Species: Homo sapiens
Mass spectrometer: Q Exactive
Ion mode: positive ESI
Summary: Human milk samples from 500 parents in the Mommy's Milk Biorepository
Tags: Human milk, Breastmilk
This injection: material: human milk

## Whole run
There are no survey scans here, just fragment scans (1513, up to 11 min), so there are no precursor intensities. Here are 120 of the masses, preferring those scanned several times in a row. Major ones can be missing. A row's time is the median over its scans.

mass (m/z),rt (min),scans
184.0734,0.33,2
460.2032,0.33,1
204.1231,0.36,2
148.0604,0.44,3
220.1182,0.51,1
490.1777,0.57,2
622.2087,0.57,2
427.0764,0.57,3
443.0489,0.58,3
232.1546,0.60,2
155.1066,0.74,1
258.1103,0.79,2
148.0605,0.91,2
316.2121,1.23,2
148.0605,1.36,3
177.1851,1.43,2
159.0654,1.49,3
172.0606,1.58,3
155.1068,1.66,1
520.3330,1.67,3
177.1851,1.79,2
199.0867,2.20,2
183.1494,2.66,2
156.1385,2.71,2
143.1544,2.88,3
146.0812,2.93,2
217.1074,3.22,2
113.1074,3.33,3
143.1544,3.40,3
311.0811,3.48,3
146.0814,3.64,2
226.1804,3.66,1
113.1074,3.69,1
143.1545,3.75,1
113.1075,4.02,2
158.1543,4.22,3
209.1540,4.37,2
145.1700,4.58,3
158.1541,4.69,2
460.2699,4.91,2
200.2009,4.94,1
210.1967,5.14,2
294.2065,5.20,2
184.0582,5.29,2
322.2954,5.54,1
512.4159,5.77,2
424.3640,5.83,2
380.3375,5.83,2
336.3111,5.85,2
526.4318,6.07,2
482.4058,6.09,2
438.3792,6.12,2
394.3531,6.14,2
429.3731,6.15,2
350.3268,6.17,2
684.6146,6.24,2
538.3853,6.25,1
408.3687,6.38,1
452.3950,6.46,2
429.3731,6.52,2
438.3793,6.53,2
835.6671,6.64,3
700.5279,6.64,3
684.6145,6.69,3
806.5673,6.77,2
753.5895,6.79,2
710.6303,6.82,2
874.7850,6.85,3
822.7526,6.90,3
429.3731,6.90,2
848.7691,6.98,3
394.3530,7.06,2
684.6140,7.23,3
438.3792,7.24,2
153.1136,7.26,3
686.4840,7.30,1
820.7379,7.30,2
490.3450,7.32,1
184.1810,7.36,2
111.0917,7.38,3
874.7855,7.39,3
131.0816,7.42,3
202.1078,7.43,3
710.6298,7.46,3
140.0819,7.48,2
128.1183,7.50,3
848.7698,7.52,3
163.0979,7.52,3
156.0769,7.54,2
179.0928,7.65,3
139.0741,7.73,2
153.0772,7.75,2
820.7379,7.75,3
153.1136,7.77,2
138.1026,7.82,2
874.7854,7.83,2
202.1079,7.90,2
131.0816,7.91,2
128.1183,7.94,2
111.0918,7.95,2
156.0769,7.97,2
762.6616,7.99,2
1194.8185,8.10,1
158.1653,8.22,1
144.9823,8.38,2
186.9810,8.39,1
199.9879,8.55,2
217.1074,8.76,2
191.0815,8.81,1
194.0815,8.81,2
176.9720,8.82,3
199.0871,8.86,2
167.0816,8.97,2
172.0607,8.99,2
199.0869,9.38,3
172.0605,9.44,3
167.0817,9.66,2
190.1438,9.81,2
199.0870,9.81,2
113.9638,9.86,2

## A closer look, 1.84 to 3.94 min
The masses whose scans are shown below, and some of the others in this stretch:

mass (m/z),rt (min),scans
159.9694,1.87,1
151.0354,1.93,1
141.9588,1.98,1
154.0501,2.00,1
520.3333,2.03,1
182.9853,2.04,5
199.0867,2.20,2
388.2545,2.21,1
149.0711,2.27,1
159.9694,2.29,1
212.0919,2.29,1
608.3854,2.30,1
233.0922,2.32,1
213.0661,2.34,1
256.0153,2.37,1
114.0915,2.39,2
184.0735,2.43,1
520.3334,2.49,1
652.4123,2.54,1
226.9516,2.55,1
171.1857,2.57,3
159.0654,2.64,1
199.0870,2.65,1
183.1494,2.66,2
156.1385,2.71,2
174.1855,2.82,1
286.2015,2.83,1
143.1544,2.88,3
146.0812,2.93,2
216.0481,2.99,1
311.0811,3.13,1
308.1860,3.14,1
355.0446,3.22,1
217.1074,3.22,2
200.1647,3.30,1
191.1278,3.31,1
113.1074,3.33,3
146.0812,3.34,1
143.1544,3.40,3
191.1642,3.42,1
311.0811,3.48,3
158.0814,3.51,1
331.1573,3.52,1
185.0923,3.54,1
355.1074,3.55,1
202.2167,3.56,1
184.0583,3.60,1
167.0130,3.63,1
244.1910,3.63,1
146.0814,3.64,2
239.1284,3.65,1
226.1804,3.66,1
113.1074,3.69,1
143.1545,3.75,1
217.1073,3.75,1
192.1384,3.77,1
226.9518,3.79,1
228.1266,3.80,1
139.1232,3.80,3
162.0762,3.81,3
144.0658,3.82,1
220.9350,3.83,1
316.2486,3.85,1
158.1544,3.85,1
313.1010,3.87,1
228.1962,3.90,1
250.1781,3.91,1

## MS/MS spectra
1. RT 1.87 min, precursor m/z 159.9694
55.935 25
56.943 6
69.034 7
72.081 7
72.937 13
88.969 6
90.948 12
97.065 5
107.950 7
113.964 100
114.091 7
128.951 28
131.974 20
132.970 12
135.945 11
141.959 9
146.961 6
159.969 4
Likely inorganic or metal-containing ion.

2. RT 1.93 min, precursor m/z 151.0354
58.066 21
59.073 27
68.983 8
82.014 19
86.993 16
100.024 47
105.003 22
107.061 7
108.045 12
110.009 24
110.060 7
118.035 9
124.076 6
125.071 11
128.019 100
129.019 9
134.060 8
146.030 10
Probably not a sample metabolite as such: magnesium adduct ion, MgC5H7N2O2+. A better scan would help confirm this.

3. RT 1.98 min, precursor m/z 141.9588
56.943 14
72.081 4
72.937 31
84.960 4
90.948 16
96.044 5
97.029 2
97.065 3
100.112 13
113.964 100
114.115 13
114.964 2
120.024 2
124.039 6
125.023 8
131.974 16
Likely inorganic or metal-containing ion.

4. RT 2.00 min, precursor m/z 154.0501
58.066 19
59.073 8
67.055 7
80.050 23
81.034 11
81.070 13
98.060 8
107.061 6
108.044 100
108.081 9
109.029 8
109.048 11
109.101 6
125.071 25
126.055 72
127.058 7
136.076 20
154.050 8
C7H8NO3+; most likely C7H7NO3 as [M+H]+. No structure assigned.
Assigned peaks: m/z 154.050 C7H8NO3+ (precursor); m/z 126.055 C6H8NO2+; m/z 109.029 C6H5O2+; m/z 108.044 C6H6NO+; m/z 98.060 C5H8NO+; m/z 81.034 C5H5O+; m/z 80.050 C5H6N+; m/z 67.055 C5H7+

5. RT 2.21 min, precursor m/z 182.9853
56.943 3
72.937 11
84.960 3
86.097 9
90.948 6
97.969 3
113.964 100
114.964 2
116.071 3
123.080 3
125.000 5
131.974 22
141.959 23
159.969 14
Likely inorganic or metal-containing ion.

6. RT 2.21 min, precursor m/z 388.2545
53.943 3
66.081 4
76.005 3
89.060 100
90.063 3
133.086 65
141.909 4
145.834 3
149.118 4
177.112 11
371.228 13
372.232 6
Likely Octaethylene glycol, OCCOCCOCCOCCOCCOCCOCCOCCO (C16H34O9, [M+NH4]+). Class: Organooxygen compounds.
Assigned peaks: m/z 371.228 C16H35O9+; m/z 177.112 C8H17O4+ (*CCOCCOCCOCCO); m/z 149.118 C7H17O3+; m/z 133.086 C6H13O3+ (*CCOCCOCCO); m/z 89.060 C4H9O2+ (*CCOCCO)
Candidates for C16H34O9 [M+NH4]+, with the chance of each: 0.73 Octaethylene glycol, OCCOCCOCCOCCOCCOCCOCCOCCO; 0.27 other

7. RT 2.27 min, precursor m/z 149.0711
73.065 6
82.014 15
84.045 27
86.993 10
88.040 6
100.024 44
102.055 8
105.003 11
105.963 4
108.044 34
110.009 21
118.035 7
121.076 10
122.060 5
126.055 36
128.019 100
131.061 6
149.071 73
Ion formula probably C8H9N2O+. A better scan would help confirm this. Some main peaks are unassigned, so the spectrum may be mixed.

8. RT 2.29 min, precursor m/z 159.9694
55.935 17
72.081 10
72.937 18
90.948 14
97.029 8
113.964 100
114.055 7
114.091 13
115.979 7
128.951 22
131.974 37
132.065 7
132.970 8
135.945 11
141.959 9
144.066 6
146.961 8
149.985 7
Likely inorganic or metal-containing ion.

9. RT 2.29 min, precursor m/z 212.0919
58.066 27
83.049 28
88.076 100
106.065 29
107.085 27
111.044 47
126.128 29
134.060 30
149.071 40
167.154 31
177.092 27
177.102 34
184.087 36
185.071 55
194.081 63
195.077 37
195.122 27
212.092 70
Losses from the precursor: H2O to 194.081, C5H7NO3 to 83.049. Small ions: 111.044 C6H7O2+, 107.085 C8H11+, 106.065 C7H8N+, 88.076 C4H10NO+, 83.049 C5H7O+.

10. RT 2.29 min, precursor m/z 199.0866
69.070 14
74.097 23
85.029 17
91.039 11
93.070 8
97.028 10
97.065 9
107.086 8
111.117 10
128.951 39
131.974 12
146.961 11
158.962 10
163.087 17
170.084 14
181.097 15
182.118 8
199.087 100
Small ions: 111.117 C8H15+, 107.086 C8H11+, 97.065 C6H9O+, 93.070 C7H9+, 74.097 C4H12N+.

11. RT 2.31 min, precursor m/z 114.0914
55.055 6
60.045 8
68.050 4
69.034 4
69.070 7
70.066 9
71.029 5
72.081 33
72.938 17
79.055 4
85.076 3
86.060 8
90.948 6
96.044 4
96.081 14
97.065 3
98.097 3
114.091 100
C6H12NO+; most likely C6H11NO as [M+H]+. No structure assigned.
Assigned peaks: m/z 114.091 C6H12NO+ (precursor); m/z 97.065 C6H9O+; m/z 96.081 C6H10N+; m/z 86.060 C4H8NO+; m/z 79.055 C6H7+; m/z 72.081 C4H10N+; m/z 70.066 C4H8N+; m/z 69.070 C5H9+; m/z 69.034 C4H5O+; m/z 68.050 C4H6N+; m/z 60.045 C2H6NO+; m/z 55.055 C4H7+
Candidates for C6H11NO [M+H]+, with the chance of each: 0.08 3-iminohexan-2-one, CCCC(=N)C(C)=O; 0.05 2-Acetylpyrrolidine, CC(=O)C1CCCN1; 0.03 5-iminohexan-2-one, CC(=N)CCC(C)=O; 0.84 other

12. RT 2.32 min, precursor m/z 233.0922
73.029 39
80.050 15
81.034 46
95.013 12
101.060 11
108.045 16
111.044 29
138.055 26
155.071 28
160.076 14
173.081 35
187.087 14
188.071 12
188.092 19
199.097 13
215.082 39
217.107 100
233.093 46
Ion formula C12H13N2O3+; adduct and structure open.
Assigned peaks: m/z 233.093 C12H13N2O3+ (precursor); m/z 215.082 C12H11N2O2+; m/z 188.071 C11H10NO2+; m/z 187.087 C11H11N2O+; m/z 160.076 C10H10NO+; m/z 155.071 C8H11O3+; m/z 138.055 C7H8NO2+; m/z 111.044 C6H7O2+; m/z 108.045 C6H6NO+; m/z 101.060 C5H9O2+; m/z 95.013 C5H3O2+; m/z 81.034 C5H5O+; m/z 80.050 C5H6N+; m/z 73.029 C3H5O2+

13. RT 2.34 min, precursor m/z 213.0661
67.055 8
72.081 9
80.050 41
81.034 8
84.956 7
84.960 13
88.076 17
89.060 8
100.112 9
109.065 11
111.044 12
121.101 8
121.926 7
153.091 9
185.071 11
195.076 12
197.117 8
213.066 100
Ion formula C12H9N2O2+; adduct and structure open. A better scan would help confirm this.

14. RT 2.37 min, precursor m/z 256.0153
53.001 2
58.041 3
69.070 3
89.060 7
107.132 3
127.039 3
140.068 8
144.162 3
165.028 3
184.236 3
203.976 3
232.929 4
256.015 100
Ion formula C9H8Cl2N5+; adduct and structure open. A better scan would help confirm this.

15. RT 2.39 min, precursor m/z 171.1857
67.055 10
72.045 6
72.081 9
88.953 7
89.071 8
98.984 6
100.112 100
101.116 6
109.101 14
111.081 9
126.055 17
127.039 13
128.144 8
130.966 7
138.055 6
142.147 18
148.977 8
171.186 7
C10H23N2+; most likely C10H22N2 as [M+H]+. No structure assigned.
Assigned peaks: m/z 171.186 C10H23N2+ (precursor); m/z 128.144 C8H18N+; m/z 100.112 C6H14N+; m/z 72.081 C4H10N+; m/z 67.055 C5H7+

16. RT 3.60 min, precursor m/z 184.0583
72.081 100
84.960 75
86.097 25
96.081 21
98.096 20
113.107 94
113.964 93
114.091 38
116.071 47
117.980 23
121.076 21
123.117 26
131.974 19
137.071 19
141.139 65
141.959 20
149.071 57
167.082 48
Ion formula probably C6H11NNaO4+. Some main peaks are unassigned, so the spectrum may be mixed.

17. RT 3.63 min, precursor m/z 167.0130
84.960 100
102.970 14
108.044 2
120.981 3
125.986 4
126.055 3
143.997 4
Likely inorganic or metal-containing ion.

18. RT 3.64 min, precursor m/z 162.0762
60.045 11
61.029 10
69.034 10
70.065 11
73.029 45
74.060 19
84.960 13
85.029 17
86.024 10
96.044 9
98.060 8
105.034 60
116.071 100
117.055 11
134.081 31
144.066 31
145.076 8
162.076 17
C6H12NO4+; most likely C6H11NO4 as [M+H]+. No structure assigned.
Assigned peaks: m/z 162.076 C6H12NO4+ (precursor); m/z 144.066 C6H10NO3+; m/z 134.081 C5H12NO3+; m/z 117.055 C5H9O3+; m/z 116.071 C5H10NO2+; m/z 98.060 C5H8NO+; m/z 96.044 C5H6NO+; m/z 86.024 C3H4NO2+; m/z 85.029 C4H5O2+; m/z 74.060 C3H8NO+; m/z 73.029 C3H5O2+; m/z 70.065 C4H8N+; m/z 69.034 C4H5O+; m/z 61.029 C2H5O2+; m/z 60.045 C2H6NO+

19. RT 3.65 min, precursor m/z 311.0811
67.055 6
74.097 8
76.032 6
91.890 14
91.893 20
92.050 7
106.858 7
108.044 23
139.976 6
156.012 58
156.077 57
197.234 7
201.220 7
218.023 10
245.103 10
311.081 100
Likely Sulfadimethoxine, COc1cc(NS(=O)(=O)c2ccc(N)cc2)nc(OC)n1 (C12H14N4O4S, [M+H]+). Class: Benzene and substituted derivatives.
Assigned peaks: m/z 311.081 C12H15N4O4S+ (precursor); m/z 245.103 C12H13N4O2+; m/z 218.023 C6H8N3O4S+ (*S(=O)(=O)Nc1cc(OC)nc(OC)n1); m/z 156.077 C6H10N3O2+ (*Nc1cc(OC)nc(OC)n1); m/z 156.012 C6H6NO2S+ (*S(=O)(=O)c1ccc(N)cc1); m/z 108.044 C6H6NO+; m/z 92.050 C6H6N+ (*c1ccc(N)cc1); m/z 67.055 C5H7+
Candidates for C12H14N4O4S [M+H]+, with the chance of each: 0.78 Sulfadimethoxine, COc1cc(NS(=O)(=O)c2ccc(N)cc2)nc(OC)n1; 0.07 Sulfadoxine, COc1ncnc(NS(=O)(=O)c2ccc(N)cc2)c1OC; 0.06 sulphamoprine, COc1cc(OC)nc(NS(=O)(=O)c2ccc(N)cc2)n1; 0.09 other

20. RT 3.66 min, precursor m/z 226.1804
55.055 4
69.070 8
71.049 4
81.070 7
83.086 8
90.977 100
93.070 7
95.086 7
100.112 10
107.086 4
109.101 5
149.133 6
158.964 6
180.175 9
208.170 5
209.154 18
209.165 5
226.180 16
Ion formula probably C13H24NO2+. Some main peaks are unassigned, so the spectrum may be mixed.

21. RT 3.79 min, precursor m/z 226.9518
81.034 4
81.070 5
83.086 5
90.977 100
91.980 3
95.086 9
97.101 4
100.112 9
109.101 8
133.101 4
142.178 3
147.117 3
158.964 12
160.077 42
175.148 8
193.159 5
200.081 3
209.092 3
Likely salt cluster ion.

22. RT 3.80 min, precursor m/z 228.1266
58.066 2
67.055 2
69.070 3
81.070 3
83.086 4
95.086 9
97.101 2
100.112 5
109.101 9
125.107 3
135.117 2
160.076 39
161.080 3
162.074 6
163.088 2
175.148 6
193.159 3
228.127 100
Small ions: 125.107 C7H13N2+, 109.101 C8H13+, 100.112 C6H14N+, 97.101 C7H13+, 95.086 C7H11+, 83.086 C6H11+, 81.070 C6H9+, 69.070 C5H9+, 67.055 C5H7+, 58.066 C3H8N+.

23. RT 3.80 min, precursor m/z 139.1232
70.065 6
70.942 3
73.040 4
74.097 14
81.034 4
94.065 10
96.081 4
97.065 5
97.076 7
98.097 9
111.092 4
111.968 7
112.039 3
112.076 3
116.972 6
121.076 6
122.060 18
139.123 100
Ion formula probably C8H15N2+.

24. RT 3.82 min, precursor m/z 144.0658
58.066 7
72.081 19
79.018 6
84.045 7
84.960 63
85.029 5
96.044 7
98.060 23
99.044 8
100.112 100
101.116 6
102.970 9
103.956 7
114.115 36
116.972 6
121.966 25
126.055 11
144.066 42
Ion formula C6H10NO3+; adduct and structure open. Another ion of the same compound would help confirm this. Some main peaks are unassigned, so the spectrum may be mixed.

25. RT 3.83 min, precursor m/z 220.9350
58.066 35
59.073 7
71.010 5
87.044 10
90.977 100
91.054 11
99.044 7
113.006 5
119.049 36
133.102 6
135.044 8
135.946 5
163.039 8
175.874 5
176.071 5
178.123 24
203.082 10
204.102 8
No confident match or formula.

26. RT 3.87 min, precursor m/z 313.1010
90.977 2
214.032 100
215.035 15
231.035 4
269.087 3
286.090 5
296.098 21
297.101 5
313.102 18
Ion formula probably C17H17N2O2S+.
Assigned peaks: m/z 313.102 C17H17N2O2S+ (precursor); m/z 296.098 C17H16N2OS+•; m/z 286.090 C16H16NO2S+; m/z 214.032 C12H8NOS+

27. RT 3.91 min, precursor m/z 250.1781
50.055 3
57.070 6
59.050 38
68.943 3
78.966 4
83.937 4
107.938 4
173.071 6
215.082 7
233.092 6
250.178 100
Tentatively 13-aminotridec-8-enoic acid, NCCCCC=CCCCCCCC(=O)O or a related isomer (C13H25NO2, [M+Na]+). Class: Fatty Acyls. Another ion of the same compound would help confirm this.
Assigned peaks: m/z 250.178 C13H25NNaO2+ (precursor); m/z 59.050 C3H7O+; m/z 57.070 C4H9+

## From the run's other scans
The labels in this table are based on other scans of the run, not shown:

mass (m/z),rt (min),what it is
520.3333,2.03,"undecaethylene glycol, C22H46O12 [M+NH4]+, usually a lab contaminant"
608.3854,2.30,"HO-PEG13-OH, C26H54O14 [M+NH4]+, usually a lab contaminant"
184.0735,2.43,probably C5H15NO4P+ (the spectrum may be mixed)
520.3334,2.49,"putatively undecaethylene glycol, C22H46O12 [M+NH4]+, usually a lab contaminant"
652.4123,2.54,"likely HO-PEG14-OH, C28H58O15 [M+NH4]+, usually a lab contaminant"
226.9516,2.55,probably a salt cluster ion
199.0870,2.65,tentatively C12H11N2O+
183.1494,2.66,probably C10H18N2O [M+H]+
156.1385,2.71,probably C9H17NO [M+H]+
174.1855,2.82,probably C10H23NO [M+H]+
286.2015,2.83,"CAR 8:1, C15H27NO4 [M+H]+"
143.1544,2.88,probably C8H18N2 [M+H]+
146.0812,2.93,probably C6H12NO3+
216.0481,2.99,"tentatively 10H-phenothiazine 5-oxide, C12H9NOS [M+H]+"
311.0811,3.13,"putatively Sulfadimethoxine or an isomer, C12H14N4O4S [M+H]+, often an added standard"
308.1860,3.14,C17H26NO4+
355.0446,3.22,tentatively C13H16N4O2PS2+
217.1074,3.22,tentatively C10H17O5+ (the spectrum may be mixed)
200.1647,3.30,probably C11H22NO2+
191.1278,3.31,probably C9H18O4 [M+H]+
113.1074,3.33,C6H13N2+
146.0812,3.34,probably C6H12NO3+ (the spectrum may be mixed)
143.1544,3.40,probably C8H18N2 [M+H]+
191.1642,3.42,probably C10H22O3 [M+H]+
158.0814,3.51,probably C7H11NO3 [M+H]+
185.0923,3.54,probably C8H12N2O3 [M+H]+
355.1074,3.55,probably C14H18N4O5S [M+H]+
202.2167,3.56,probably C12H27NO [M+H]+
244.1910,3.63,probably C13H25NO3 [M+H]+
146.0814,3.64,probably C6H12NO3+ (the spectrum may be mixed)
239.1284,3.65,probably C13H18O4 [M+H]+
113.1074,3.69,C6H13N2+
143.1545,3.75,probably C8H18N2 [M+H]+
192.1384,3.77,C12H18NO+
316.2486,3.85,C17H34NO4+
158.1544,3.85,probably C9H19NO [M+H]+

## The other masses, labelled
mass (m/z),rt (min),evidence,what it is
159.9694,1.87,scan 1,probably an inorganic or metal-containing ion
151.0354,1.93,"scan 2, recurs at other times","probably a magnesium adduct ion (perhaps background, or a peak's tail)"
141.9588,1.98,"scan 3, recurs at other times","probably an inorganic or metal-containing ion (perhaps background, or a peak's tail)"
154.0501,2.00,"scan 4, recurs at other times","probably C7H7NO3 [M+H]+ (perhaps background, or a peak's tail)"
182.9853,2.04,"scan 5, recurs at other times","probably an inorganic or metal-containing ion (perhaps background, or a peak's tail)"
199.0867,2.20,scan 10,unknown
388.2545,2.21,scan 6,"likely Octaethylene glycol, C16H34O9 [M+NH4]+, usually a lab contaminant"
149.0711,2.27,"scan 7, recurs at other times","tentatively C8H9N2O+ (the spectrum may be mixed) (perhaps background, or a peak's tail)"
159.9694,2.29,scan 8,probably an inorganic or metal-containing ion
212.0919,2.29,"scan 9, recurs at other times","unknown (perhaps background, or a peak's tail)"
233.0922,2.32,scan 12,C12H13N2O3+
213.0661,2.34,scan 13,probably C12H9N2O2+
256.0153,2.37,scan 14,probably C9H8Cl2N5+
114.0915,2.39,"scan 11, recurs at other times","probably C6H11NO [M+H]+ (perhaps background, or a peak's tail)"
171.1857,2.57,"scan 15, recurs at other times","probably C10H22N2 [M+H]+ (perhaps background, or a peak's tail)"
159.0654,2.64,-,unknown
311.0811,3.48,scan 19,"likely Sulfadimethoxine, C12H14N4O4S [M+H]+, often an added standard"
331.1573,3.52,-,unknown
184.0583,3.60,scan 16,tentatively C6H11NNaO4+ (the spectrum may be mixed)
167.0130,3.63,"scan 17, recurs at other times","probably an inorganic or metal-containing ion (perhaps background, or a peak's tail)"
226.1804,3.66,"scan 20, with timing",probably [M+H-H2O]+ of the molecule that gives 244.1910 (C13H25NO3)
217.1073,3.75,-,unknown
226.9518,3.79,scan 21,probably a salt cluster ion
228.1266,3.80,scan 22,unknown
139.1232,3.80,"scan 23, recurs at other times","tentatively C8H15N2+ (perhaps background, or a peak's tail)"
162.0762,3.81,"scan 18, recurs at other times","probably C6H11NO4 [M+H]+ (perhaps background, or a peak's tail)"
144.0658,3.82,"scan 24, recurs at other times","probably C6H10NO3+ (the spectrum may be mixed) (perhaps background, or a peak's tail)"
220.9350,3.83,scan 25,unknown
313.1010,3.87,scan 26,tentatively C17H17N2O2S+
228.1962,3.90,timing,probably [M+H]+ of the molecule that gives 250.1781 (tentatively 13-aminotridec-8-enoic acid or an isomer)
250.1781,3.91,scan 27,"tentatively 13-aminotridec-8-enoic acid or an isomer, C13H25NO2 [M+Na]+"

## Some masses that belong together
- At 3.63 min, 2 masses probably come from one molecule, C13H25NO3: 244.1910 [M+H]+ and 226.1804 [M+H-H2O]+.
- At 3.91 min, 2 masses probably come from one molecule, tentatively 13-aminotridec-8-enoic acid or an isomer (C13H25NO2): 250.1781 [M+Na]+ and 228.1962 [M+H]+.